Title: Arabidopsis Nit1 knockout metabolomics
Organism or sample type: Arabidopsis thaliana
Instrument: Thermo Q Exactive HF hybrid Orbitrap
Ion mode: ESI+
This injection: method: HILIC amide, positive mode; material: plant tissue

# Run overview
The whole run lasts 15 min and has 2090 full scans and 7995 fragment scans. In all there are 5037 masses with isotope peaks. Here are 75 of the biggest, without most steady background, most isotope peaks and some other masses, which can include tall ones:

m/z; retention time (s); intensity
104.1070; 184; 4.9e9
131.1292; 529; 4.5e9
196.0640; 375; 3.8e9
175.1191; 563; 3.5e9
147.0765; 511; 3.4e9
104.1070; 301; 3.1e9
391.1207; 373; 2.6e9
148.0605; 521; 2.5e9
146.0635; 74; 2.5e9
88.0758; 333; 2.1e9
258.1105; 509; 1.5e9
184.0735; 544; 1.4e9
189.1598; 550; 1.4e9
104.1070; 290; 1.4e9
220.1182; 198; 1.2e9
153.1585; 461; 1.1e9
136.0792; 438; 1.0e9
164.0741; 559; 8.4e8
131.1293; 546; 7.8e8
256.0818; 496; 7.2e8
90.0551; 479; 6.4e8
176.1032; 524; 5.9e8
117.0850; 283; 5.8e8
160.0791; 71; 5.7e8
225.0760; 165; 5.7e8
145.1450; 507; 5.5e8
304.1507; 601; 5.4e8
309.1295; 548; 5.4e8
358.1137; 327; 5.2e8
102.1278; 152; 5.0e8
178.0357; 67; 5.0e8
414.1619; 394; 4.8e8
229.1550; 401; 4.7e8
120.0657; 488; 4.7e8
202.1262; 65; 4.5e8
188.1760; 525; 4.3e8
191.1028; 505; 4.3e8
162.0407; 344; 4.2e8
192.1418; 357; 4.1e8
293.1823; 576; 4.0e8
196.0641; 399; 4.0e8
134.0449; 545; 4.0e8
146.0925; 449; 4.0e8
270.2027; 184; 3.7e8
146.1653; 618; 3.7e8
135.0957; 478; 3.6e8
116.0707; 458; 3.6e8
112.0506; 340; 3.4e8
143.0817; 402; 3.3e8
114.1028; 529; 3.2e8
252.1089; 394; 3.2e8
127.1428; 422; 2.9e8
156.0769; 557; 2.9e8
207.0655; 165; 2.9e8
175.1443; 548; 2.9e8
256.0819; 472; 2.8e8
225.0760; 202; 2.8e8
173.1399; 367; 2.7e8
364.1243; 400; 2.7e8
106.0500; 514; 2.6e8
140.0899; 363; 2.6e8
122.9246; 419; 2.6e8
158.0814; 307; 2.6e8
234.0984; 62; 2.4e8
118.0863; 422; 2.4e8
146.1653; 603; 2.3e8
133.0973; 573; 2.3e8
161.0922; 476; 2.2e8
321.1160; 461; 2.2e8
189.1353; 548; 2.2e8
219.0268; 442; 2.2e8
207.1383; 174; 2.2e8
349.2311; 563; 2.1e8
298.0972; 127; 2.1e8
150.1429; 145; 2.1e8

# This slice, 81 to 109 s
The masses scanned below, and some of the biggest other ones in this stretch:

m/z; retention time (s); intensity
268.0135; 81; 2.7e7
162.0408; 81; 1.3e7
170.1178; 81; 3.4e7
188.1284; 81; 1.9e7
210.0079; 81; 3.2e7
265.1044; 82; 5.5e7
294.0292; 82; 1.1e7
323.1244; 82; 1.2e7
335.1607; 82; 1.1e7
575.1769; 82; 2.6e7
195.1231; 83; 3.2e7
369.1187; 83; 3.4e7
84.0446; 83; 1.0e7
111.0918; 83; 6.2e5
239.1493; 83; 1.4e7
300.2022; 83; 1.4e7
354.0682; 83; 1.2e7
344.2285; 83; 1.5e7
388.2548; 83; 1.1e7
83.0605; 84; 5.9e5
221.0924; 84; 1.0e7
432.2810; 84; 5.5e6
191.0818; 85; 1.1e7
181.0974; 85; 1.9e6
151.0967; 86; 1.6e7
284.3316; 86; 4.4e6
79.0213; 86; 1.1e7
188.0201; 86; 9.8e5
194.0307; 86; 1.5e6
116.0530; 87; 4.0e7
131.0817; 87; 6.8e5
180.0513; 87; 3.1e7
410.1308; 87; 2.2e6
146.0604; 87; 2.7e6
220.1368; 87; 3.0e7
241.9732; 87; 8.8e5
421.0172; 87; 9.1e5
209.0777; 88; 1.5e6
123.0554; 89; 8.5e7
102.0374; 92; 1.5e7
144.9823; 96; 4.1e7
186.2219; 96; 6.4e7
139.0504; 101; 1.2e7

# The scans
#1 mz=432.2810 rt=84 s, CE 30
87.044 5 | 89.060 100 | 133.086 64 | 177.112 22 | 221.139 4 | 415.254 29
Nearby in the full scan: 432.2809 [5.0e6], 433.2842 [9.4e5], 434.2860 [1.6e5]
Likely Nonaethylene glycol, OCCOCCOCCOCCOCCOCCOCCOCCOCCO (C18H38O10, [M+NH4]+). Class: Organooxygen compounds.
Ranked candidates for C18H38O10 [M+NH4]+: Nonaethylene glycol, OCCOCCOCCOCCOCCOCCOCCOCCOCCO, p=0.88 | something else, p=0.12
Peaks: 87.044: C4H7O2+ | 89.060: C4H9O2+ (piece *CCOCCO) | 133.086: C6H13O3+ (piece *CCOCCOCCO) | 177.112: C8H17O4+ (piece *CCOCCOCCOCCO) | 221.139: C10H21O5+ (piece *CCOCCOCCOCCOCCO) | 415.254: C18H39O10+ (NH3 lost)

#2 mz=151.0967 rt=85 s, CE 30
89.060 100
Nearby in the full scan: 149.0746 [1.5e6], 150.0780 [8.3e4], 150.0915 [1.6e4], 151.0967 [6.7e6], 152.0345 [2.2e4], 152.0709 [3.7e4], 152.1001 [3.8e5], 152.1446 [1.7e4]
Likely Triethylene glycol, OCCOCCOCCO (C6H14O4, [M+H]+).
Ranked candidates for C6H14O4 [M+H]+: Triethylene glycol, OCCOCCOCCO, p=0.73 | something else, p=0.27
Peaks: 89.060: C4H9O2+ (piece *CCOCCO)

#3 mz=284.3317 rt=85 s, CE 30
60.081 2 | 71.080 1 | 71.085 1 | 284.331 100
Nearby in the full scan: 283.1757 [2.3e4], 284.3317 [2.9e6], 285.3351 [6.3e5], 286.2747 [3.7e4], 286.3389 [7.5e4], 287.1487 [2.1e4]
Likely cetrimonium, CCCCCCCCCCCCCCCC[N+](C)(C)C or a close isomer (C19H42N, [M]+). Class: Organonitrogen compounds.
Peaks: 60.081: C3H10N+ | 71.085: C5H11+ | 284.331: C19H42N+ precursor

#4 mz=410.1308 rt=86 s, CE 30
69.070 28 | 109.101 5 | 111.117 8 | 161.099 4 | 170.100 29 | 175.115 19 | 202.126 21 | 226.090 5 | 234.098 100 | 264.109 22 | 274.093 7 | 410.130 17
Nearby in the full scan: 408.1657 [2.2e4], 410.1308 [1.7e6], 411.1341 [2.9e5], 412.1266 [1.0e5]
Mass differences fit C6H8O6 to 234.098. Fragments with one fitting formula: 111.117 C8H15+, 69.070 C5H9+. Ranked ion formulas (unconfirmed): C16H28NO7S2+, score 0.14.

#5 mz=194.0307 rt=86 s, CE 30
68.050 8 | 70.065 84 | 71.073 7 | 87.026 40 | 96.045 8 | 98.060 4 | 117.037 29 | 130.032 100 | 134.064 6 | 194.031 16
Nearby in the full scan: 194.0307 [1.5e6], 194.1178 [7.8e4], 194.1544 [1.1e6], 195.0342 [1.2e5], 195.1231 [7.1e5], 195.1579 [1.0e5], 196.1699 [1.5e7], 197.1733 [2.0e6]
Best ion formula, uncertain: C6H12NO2S2+.
Ranked candidates for C6H11NO2S2 [M+H]+: C[S+]([O-])C=CCCNC(=O)S (in silico), p=0.14 | something else, p=0.86
Peaks: 68.050: C4H6N+ (C2H6O2S2 lost) | 70.065: C4H8N+ (C2H4O2S2 lost) | 87.026: C4H7S+ (C2H5NO2S lost) | 96.045: C5H6NO+ | 98.060: C5H8NO+ (CH4OS2 lost) | 117.037: C5H9OS+ (CH3NOS lost) | 130.032: C5H8NOS+ (CH4OS lost) | 134.064: C5H12NOS+ (COS lost) | 194.031: C6H12NO2S2+ precursor

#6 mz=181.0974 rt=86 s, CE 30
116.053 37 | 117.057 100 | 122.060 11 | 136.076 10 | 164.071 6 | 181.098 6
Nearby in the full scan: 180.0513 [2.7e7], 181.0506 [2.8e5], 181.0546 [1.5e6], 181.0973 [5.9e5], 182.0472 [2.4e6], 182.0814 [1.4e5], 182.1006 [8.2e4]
Best ion formula, uncertain: C9H13N2O2+. The call may need more than this one scan. The spectrum may be mixed.
Peaks: 117.057: C8H7N+• | 122.060: C7H8NO+ (C2H5NO lost) | 136.076: C8H10NO+ (CH3NO lost) | 164.071: C9H10NO2+ (NH3 lost) | 181.098: C9H13N2O2+ precursor

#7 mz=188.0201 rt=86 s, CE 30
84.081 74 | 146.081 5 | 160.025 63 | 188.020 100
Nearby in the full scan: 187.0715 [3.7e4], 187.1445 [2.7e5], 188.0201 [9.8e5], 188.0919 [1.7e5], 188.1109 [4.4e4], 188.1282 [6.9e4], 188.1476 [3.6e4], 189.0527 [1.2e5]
Level 4: C7H10NOS2+.
Peaks: 84.081: C5H10N+ (C2OS2 lost) | 160.025: C6H10NS2+ (CO lost) | 188.020: C7H10NOS2+ precursor

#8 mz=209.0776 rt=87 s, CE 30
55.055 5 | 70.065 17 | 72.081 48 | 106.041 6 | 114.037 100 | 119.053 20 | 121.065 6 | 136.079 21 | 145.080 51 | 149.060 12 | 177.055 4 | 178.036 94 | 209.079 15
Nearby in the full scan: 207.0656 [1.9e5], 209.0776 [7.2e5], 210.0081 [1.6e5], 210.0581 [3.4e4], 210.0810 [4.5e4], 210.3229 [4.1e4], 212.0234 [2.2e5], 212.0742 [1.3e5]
Likely formula C7H16N2OS2 ([M+H]+, ion C7H17N2OS2+).
Peaks: 55.055: C4H7+ (C3H10N2OS2 lost) | 70.065: C4H8N+ (C3H9NOS2 lost) | 72.081: C4H10N+ (C3H7NOS2 lost) | 114.037: C5H8NS+ | 119.053: C5H11OS+ (C2H6N2S lost) | 136.079: C5H14NOS+ (C2H3NS lost) | 145.080: C6H13N2S+ (CH4OS lost) | 178.036: C6H12NOS2+ (CH5N lost) | 209.079: C7H17N2OS2+ precursor

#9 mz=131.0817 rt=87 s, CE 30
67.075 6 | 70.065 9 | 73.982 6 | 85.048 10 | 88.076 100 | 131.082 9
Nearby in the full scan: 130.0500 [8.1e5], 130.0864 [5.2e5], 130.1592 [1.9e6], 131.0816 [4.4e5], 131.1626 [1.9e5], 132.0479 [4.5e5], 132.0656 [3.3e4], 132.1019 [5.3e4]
Likely formula C5H10N2O2 ([M+H]+, ion C5H11N2O2+).
Peaks: 70.065: C4H8N+ (CH3NO2 lost) | 88.076: C4H10NO+ (HNCO lost) | 131.082: C5H11N2O2+ precursor

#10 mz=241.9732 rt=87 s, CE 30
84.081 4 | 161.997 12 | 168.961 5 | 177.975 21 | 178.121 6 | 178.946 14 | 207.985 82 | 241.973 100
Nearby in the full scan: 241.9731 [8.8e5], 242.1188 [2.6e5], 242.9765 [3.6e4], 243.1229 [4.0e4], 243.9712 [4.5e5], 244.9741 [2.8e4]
Likely inorganic or metal-containing ion.

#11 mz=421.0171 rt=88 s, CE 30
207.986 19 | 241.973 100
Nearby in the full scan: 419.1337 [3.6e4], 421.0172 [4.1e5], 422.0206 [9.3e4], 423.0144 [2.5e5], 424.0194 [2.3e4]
Likely inorganic or metal-containing ion.

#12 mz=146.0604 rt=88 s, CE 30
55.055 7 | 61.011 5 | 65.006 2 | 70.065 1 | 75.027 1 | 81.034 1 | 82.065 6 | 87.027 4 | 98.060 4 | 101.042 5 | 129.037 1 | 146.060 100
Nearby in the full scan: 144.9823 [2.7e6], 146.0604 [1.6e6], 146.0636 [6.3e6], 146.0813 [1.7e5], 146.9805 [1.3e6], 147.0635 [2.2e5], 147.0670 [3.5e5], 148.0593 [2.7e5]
Best ion formula, uncertain: C9H8NO+. The spectrum may be mixed.

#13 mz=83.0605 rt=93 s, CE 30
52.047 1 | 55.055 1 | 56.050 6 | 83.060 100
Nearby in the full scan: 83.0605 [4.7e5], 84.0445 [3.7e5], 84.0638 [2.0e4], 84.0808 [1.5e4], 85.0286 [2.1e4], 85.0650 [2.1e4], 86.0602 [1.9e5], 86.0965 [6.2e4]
Likely formula C4H6N2 ([M+H]+, ion C4H7N2+).
Ranked candidates for C4H6N2 [M+H]+: Fomepizole, Cc1cn[nH]c1, p=0.18 | 1-Methylimidazole, Cn1ccnc1, p=0.07 | 2-Methylimidazole, Cc1ncc[nH]1, p=0.06 | something else, p=0.69
Peaks: 56.050: C3H6N+ (HCN lost) | 83.060: C4H7N2+ precursor

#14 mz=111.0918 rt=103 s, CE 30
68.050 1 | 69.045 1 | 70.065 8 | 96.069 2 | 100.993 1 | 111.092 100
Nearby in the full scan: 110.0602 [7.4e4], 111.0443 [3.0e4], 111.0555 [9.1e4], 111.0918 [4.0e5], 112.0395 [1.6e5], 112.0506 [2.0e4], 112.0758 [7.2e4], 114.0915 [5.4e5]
The ion is C6H11N2+.
Peaks: 68.050: C4H6N+ (C2H5N lost) | 69.045: C3H5N2+ (C3H6 lost) | 70.065: C4H8N+ (C2H3N lost) | 111.092: C6H11N2+ precursor

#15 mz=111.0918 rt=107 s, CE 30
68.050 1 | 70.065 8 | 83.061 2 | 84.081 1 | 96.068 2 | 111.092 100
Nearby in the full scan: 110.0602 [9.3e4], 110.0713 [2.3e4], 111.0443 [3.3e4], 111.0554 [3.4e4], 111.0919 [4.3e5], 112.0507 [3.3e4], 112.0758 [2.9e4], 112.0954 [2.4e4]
The ion is C6H11N2+.
Peaks: 68.050: C4H6N+ (C2H5N lost) | 70.065: C4H8N+ (C2H3N lost) | 83.061: C4H7N2+ (C2H4 lost) | 84.081: C5H10N+ (HCN lost) | 111.092: C6H11N2+ precursor

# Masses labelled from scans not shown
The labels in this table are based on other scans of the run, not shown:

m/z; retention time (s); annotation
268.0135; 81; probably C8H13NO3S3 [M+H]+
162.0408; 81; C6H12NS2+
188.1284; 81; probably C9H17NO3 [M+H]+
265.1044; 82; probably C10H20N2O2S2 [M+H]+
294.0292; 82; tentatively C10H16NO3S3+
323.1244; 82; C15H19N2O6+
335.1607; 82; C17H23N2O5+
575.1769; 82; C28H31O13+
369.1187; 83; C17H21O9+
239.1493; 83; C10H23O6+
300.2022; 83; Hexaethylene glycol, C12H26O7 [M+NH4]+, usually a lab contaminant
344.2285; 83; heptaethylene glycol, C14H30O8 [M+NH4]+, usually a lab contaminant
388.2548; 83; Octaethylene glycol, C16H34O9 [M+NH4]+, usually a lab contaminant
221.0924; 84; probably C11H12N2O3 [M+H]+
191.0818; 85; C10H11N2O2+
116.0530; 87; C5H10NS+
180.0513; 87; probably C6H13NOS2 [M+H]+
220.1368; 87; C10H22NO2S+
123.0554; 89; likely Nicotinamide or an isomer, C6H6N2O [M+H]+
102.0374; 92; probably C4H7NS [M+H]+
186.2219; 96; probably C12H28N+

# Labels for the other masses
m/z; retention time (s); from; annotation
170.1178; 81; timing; probably [M+H-H2O]+ of the molecule that gives 188.1284 (C9H17NO3)
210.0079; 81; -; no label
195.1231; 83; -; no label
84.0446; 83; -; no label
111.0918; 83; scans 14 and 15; C6H11N2+
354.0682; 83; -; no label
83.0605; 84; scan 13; probably C4H6N2 [M+H]+
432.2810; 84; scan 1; likely Nonaethylene glycol, C18H38O10 [M+NH4]+, usually a lab contaminant
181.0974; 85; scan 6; tentatively C9H13N2O2+ (the spectrum may be mixed)
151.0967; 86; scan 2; likely Triethylene glycol, C6H14O4 [M+H]+, usually a lab contaminant
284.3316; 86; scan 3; likely cetrimonium or an isomer, C19H42N [M]+, usually a lab contaminant
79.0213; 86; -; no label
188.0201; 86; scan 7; C7H10NOS2+
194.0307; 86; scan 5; tentatively C6H12NO2S2+
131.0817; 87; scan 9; probably C5H10N2O2 [M+H]+
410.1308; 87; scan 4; no label
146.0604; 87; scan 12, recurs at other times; tentatively C9H8NO+ (the spectrum may be mixed) (perhaps background, or a peak's tail)
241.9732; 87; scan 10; probably an inorganic or metal-containing ion
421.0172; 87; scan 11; probably an inorganic or metal-containing ion
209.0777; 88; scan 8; probably C7H16N2OS2 [M+H]+
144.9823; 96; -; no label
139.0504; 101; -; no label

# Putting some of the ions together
- At 81 s, 2 masses probably come from one molecule, C9H17NO3: 188.1284 [M+H]+ and 170.1178 [M+H-H2O]+.